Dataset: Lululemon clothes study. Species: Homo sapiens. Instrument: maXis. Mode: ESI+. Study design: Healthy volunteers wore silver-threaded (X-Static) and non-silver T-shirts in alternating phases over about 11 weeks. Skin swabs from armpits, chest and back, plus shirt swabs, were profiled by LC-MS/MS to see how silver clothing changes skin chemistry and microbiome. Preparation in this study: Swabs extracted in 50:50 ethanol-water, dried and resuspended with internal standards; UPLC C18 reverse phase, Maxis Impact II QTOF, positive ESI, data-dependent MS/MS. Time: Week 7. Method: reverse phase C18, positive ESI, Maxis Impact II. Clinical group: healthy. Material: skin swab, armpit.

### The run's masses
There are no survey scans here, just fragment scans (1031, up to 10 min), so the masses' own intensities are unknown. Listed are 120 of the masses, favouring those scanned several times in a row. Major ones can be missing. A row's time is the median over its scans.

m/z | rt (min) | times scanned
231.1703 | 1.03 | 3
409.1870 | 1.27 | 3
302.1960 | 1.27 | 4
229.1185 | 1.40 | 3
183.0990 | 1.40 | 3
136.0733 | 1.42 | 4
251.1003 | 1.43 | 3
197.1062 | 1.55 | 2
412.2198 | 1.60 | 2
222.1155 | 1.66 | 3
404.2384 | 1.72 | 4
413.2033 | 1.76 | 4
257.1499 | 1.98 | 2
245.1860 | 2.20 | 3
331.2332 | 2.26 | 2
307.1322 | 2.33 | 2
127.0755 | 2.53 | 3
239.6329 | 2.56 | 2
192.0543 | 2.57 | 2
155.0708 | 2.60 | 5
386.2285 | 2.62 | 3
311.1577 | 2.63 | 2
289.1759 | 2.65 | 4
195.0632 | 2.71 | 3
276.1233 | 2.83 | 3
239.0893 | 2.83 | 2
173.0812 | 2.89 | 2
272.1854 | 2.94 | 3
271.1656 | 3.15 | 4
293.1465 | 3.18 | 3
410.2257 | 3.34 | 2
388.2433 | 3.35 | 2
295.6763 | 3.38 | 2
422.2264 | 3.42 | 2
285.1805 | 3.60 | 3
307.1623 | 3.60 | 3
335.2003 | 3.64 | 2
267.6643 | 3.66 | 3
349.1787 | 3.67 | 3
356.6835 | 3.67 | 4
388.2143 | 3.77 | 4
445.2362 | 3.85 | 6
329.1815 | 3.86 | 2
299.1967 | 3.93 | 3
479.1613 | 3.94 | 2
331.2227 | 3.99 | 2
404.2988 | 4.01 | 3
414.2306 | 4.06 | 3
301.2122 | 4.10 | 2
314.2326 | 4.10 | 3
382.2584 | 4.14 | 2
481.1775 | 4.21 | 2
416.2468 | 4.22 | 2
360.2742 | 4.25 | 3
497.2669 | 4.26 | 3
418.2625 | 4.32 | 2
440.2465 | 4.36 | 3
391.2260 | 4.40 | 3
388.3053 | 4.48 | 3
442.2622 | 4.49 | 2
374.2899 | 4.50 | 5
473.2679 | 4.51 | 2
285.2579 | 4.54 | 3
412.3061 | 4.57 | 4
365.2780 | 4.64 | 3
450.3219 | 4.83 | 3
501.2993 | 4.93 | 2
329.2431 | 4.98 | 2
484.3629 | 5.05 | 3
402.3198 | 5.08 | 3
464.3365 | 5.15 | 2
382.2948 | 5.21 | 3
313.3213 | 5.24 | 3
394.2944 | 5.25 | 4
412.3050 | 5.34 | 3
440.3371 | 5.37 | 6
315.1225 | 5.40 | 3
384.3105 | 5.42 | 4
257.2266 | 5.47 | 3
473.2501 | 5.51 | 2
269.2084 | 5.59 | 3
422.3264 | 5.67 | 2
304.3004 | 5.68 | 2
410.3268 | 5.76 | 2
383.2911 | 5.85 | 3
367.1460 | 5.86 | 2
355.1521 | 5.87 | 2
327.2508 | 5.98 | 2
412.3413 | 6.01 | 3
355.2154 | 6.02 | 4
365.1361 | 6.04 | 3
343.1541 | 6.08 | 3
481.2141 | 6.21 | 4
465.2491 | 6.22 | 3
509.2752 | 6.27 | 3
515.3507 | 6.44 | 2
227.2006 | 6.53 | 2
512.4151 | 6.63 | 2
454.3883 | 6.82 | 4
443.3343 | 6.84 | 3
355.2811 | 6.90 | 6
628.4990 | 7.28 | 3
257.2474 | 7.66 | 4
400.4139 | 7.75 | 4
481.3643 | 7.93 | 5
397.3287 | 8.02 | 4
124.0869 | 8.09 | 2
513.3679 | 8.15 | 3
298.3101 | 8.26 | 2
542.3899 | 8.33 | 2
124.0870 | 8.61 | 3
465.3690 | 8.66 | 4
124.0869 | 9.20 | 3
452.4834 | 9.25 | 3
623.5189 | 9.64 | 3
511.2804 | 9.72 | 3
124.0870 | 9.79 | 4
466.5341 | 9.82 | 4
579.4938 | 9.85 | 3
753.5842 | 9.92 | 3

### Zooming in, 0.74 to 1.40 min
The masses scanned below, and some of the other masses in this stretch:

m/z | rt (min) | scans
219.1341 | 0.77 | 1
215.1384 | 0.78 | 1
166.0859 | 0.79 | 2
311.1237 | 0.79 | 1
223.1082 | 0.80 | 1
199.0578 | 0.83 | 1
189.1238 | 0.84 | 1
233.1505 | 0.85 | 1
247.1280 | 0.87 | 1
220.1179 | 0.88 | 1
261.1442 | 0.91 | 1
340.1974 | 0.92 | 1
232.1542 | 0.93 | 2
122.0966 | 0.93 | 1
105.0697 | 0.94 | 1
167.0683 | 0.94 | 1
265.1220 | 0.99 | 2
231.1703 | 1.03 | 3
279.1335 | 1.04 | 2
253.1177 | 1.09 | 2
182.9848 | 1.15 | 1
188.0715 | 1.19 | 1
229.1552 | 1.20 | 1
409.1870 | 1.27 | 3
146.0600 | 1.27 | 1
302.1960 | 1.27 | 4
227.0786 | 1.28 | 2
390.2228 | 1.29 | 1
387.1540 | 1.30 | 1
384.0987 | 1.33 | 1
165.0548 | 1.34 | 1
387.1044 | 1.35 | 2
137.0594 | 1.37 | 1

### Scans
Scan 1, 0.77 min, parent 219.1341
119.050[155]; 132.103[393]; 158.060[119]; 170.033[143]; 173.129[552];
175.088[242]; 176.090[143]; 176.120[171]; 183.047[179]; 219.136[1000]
Ion formula probably C9H19N2O4+.

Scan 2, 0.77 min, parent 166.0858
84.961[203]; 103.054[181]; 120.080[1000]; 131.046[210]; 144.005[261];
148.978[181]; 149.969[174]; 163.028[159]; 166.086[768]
Composition C9H12NO2+; not identified further.

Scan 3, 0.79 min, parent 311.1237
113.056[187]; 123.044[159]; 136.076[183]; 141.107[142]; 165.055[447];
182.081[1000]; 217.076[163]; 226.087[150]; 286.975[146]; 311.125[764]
Likely Glutamyltyrosine, NC(CCC(=O)NC(Cc1ccc(O)cc1)C(=O)O)C(=O)O or a close isomer (C14H18N2O6, [M+H]+). Estimated probability 0.74. Likely class: Carboxylic acids and derivatives.
Peak assignments: 311.125: precursor; 182.081: C9H12NO3+; 165.055: C9H9O3+; 136.076: C8H10NO+; 123.044: C7H7O2+
Candidates for C14H18N2O6 [M+H]+, with the chance of each: Glutamyltyrosine, NC(CCC(=O)NC(Cc1ccc(O)cc1)C(=O)O)C(=O)O (0.43); alpha-Glutamyl-Tyrosine, NC(CCC(=O)O)C(=O)NC(Cc1ccc(O)cc1)C(=O)O (0.09); NC(CCC(=O)NC(Cc1cccc(O)c1)C(=O)O)C(=O)O (in silico) (0.04); other (0.44)

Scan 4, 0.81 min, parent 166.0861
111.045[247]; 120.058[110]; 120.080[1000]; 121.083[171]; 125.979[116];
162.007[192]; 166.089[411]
Likely Phenylalanine, NC(Cc1ccccc1)C(=O)O (C9H11NO2, [M+H]+). Estimated probability 0.87. Likely class: Carboxylic acids and derivatives.
Peak assignments: 120.080: C8H10N+ phenylalanine immonium; 111.045: C6H7O2+
Candidates for C9H11NO2 [M+H]+, with the chance of each: Phenylalanine, NC(Cc1ccccc1)C(=O)O (0.87); other (0.13)

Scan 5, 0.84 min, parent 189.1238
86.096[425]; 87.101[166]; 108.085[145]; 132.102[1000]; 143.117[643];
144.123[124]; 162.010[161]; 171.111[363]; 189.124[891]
Likely formula C8H16N2O3 ([M+H]+, ion C8H17N2O3+). Estimated probability 0.98. Likely class: Carboxylic acids and derivatives.
Peak assignments: 189.124: precursor; 171.111: C8H15N2O2+; 143.117: C7H15N2O+; 132.102: C6H14NO2+; 86.096: C5H12N+
Candidates for C8H16N2O3 [M+H]+, with the chance of each: Gly-Ile, CCC(C)C(NC(=O)CN)C(=O)O (0.17); other (0.83)

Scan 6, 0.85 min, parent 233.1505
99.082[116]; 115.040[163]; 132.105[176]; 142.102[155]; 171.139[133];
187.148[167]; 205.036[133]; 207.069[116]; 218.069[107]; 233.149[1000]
Ion formula probably C10H21N2O4+. This scan alone may not settle the call.

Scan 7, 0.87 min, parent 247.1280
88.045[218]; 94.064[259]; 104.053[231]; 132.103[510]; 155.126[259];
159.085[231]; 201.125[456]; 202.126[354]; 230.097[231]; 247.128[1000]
Composition C10H19N2O5+; not identified further. This scan alone may not settle the call.

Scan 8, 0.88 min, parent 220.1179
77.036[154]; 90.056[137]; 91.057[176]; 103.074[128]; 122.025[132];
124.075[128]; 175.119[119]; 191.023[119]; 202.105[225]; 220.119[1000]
Likely formula C9H17NO5 ([M+H]+, ion C9H18NO5+). Estimated probability 0.78.
Peak assignments: 220.119: precursor; 202.105: C9H16NO4+; 124.075: C7H10NO+; 122.025: C6H4NO2+; 103.074: C5H11O2+; 90.056: C3H8NO2+
Candidates for C9H17NO5 [M+H]+, with the chance of each: pantothenic acid, CC(C)(CO)C(O)C(=O)NCCC(=O)O (0.44); other (0.56)

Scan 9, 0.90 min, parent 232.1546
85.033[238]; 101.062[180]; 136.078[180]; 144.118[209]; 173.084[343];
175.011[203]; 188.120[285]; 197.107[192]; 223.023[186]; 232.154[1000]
Ion formula probably C11H22NO4+. This scan alone may not settle the call. Much of the strong signal is not assigned to this ion.

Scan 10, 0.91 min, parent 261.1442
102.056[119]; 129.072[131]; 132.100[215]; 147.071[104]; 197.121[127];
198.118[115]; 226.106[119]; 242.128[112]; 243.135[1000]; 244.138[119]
Composition C11H21N2O5+; not identified further. This scan alone may not settle the call. Estimated probability 0.94.
Peak assignments: 243.135: C11H19N2O4+; 226.106: C11H16NO4+; 132.100: C6H14NO2+; 129.072: C10H9+; 102.056: C4H8NO2+

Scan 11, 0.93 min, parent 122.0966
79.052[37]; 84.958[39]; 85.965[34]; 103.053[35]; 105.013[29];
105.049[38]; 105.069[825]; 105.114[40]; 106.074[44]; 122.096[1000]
Composition C8H12N+; not identified further. This scan alone may not settle the call. Estimated probability 0.97.
Peak assignments: 122.096: precursor; 105.069: C8H9+; 79.052: C6H7+

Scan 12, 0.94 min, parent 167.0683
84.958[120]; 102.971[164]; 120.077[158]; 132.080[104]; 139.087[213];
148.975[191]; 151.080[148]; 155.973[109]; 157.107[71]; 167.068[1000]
Ion formula probably C7H12NaO3+. This ion alone may not settle the call.

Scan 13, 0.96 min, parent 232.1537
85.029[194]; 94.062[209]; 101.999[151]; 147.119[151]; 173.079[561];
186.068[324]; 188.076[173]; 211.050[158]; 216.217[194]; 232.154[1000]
Composition C11H22NO4+; not identified further. This scan alone may not settle the call.

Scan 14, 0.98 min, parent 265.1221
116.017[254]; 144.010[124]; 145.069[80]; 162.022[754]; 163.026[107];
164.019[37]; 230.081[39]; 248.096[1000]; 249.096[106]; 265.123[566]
Ion formula probably C10H21N2O4S+. Estimated probability 0.80.
Peak assignments: 265.123: precursor; 248.096: C10H18NO4S+; 162.022: C5H8NO3S+; 145.069: C7H13OS+; 116.017: C4H6NOS+

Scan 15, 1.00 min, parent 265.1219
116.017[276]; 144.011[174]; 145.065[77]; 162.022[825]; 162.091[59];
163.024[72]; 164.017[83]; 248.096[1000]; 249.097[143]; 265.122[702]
Ion formula probably C10H21N2O4S+. Estimated probability 0.80.
Peak assignments: 265.122: precursor; 248.096: C10H18NO4S+; 162.091: C10H12NO+; 162.022: C5H8NO3S+; 145.065: C10H9O+; 144.011: C5H6NO2S+; 116.017: C4H6NOS+

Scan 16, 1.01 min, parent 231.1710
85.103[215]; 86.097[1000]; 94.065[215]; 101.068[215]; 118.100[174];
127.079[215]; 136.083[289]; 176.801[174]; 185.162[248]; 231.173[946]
Ion formula probably C11H23N2O3+. Estimated probability 0.68. Likely class: Carboxylic acids and derivatives.
Peak assignments: 231.173: precursor; 94.065: C6H8N+; 86.097: C5H12N+; 85.103: C6H13+
Candidates for C11H22N2O3 [M+H]+, with the chance of each: Leucylvaline, CC(C)CC(N)C(=O)NC(C(=O)O)C(C)C (0.17); H-Ile-Val-OH, CCC(C)C(N)C(=O)NC(C(=O)O)C(C)C (0.09); other (0.74)

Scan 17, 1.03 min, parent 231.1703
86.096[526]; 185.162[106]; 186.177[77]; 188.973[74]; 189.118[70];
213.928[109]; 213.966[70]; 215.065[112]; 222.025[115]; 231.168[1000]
Ion formula probably C11H23N2O3+.

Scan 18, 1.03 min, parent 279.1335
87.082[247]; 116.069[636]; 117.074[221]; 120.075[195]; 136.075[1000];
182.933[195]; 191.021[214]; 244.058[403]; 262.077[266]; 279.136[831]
[M+H]+ of C14H18N2O4; a weak lead is tyrosyl-proline, NC(Cc1ccc(O)cc1)C(=O)N1CCCC1C(=O)O or something close to it. Estimated probability 0.62. Likely class: Carboxylic acids and derivatives.
Peak assignments: 279.136: precursor; 136.075: C8H10NO+; 116.069: C5H10NO2+; 87.082: C5H11O+
Candidates for C14H18N2O4 [M+H]+, with the chance of each: tyrosyl-proline, NC(Cc1ccc(O)cc1)C(=O)N1CCCC1C(=O)O (0.43); other (0.57)

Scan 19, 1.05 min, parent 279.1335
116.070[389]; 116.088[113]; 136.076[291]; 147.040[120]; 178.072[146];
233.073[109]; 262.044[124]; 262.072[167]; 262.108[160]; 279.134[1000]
[M+H]+ of C14H18N2O4; a weak lead is tyrosyl-proline, NC(Cc1ccc(O)cc1)C(=O)N1CCCC1C(=O)O or something close to it. Estimated probability 0.57. Likely class: Carboxylic acids and derivatives.
Peak assignments: 279.134: precursor; 262.108: C14H16NO4+; 147.040: C4H7N2O4+; 136.076: C8H10NO+; 116.070: C5H10NO2+
Candidates for C14H18N2O4 [M+H]+, with the chance of each: tyrosyl-proline, NC(Cc1ccc(O)cc1)C(=O)N1CCCC1C(=O)O (0.40); other (0.60)

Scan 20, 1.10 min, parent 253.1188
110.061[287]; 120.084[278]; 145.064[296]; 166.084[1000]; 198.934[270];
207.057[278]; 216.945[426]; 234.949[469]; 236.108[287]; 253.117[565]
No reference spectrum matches. Formula: undetermined.

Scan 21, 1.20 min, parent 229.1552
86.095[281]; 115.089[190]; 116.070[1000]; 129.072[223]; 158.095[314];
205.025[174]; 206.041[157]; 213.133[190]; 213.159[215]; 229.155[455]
Likely formula C11H20N2O3 ([M+H]+, ion C11H21N2O3+). Estimated probability 0.85. Likely class: Carboxylic acids and derivatives. This scan alone may not settle the call.
Peak assignments: 229.155: precursor; 129.072: C10H9+; 116.070: C5H10NO2+; 86.095: C5H12N+
Candidates for C11H20N2O3 [M+H]+, with the chance of each: Leucylproline, CC(C)CC(N)C(=O)N1CCCC1C(=O)O (0.17); H-Ile-Pro-OH, CCC(C)C(N)C(=O)N1CCCC1C(=O)O (0.14); other (0.69)

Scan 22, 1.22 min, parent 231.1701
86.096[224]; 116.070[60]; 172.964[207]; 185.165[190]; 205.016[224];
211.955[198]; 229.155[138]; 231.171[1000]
Ion formula probably C11H23N2O3+.

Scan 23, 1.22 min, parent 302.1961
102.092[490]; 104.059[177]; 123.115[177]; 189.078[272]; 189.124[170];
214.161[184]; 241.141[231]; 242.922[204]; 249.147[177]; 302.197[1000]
Composition C15H28NO5+; not identified further. This scan alone may not settle the call.

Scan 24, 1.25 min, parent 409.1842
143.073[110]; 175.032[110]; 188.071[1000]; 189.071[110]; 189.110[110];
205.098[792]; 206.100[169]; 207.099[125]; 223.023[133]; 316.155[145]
Ion formula probably C22H25N4O4+. This scan alone may not settle the call. Estimated probability 0.86.
Peak assignments: 316.155: C18H22NO4+; 205.098: C11H13N2O2+; 189.071: C15H9+; 188.071: C11H10NO2+

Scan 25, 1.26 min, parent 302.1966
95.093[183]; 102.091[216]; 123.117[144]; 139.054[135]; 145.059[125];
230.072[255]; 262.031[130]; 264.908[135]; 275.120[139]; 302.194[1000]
Composition C15H28NO5+; not identified further. This scan alone may not settle the call.

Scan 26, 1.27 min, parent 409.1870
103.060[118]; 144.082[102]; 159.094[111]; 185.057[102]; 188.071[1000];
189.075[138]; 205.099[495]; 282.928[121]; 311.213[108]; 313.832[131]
Ion formula probably C22H25N4O4+. Estimated probability 0.57.
Peak assignments: 205.099: C11H13N2O2+; 188.071: C11H10NO2+; 185.057: C7H9N2O4+; 144.082: C10H10N+

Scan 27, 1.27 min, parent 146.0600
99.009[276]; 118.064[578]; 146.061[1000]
Ion formula probably C9H8NO+. This scan alone may not settle the call. Estimated probability 0.82.
Peak assignments: 146.061: precursor; 118.064: C8H8N+

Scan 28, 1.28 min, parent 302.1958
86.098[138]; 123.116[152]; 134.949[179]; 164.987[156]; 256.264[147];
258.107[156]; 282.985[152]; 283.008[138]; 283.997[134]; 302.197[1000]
Composition C15H28NO5+; not identified further. This scan alone may not settle the call.

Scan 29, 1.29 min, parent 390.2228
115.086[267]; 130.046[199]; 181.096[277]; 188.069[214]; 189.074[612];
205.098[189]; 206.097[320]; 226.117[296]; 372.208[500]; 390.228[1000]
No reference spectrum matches. Formula: undetermined. By mass alone: 115.086 C5H11N2O+.

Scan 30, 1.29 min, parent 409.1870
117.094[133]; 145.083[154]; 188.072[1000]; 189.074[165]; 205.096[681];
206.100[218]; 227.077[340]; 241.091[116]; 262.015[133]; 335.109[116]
Ion formula probably C22H25N4O4+. This scan alone may not settle the call. Estimated probability 0.84.
Peak assignments: 241.091: C9H13N4O4+; 227.077: C8H11N4O4+; 205.096: C11H13N2O2+; 188.072: C11H10NO2+

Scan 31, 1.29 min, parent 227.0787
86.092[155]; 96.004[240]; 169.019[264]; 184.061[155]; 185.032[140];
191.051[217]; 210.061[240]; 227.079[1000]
Composition C11H12N2NaO2+; not identified further. This ion alone may not settle the call.

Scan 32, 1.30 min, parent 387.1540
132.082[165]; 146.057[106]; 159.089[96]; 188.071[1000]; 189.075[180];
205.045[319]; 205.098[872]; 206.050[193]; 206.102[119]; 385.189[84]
Ion formula probably C20H23N2O6+. This scan alone may not settle the call. Estimated probability 0.69.
Peak assignments: 205.098: C11H13N2O2+; 205.045: C6H9N2O6+; 188.071: C11H10NO2+; 132.082: C9H10N+

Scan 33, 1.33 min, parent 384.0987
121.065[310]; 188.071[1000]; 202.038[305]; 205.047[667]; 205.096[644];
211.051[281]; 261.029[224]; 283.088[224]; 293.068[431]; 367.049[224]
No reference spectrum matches. Formula: undetermined.

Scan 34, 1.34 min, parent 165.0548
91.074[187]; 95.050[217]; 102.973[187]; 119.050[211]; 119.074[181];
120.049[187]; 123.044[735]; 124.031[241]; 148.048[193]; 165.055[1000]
Composition C9H9O3+; not identified further.

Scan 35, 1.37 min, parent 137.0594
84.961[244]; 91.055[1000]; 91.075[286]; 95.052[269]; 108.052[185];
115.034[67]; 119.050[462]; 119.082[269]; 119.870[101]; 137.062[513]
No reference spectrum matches. Tentative formulas, best first: C8H9O2+, score 0.93. If C8H9O2+: fragment formulas: 119.050 C8H7O+, 91.055 C7H7+. Neutral losses: H2O to 119.050, CH2O2 to 91.055.

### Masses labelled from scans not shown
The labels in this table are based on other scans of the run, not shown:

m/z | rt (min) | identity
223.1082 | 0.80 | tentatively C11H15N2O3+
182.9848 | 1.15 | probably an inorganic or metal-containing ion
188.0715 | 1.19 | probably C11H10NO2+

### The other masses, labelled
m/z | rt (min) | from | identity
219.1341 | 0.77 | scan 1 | tentatively C9H19N2O4+
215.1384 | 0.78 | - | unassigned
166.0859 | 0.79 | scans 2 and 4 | likely Phenylalanine, C9H11NO2 [M+H]+
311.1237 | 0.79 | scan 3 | likely Glutamyltyrosine or an isomer, C14H18N2O6 [M+H]+
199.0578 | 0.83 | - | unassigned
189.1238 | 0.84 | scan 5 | probably C8H16N2O3 [M+H]+
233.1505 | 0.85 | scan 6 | tentatively C10H21N2O4+
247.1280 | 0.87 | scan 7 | probably C10H19N2O5+
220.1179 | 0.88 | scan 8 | probably C9H17NO5 [M+H]+
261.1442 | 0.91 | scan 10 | probably C11H21N2O5+
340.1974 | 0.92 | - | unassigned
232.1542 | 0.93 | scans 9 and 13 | tentatively C11H22NO4+ (the spectrum may be mixed)
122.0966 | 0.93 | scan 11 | probably C8H12N+
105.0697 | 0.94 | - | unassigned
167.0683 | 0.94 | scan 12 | tentatively C7H12NaO3+
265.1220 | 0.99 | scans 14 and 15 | tentatively C10H21N2O4S+
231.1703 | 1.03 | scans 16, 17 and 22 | tentatively C11H23N2O3+
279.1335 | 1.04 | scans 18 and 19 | tentatively tyrosyl-proline or an isomer, C14H18N2O4 [M+H]+
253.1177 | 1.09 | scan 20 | unassigned
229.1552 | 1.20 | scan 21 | probably C11H20N2O3 [M+H]+
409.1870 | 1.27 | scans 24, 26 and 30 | tentatively C22H25N4O4+
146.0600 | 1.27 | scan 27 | tentatively C9H8NO+
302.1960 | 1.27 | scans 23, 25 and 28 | probably C15H28NO5+
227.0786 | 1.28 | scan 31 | probably C11H12N2NaO2+
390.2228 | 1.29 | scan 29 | unassigned
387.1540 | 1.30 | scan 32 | tentatively C20H23N2O6+
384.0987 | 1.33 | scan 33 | unassigned
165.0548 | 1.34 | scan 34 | probably C9H9O3+
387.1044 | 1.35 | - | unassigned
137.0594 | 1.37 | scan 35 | unassigned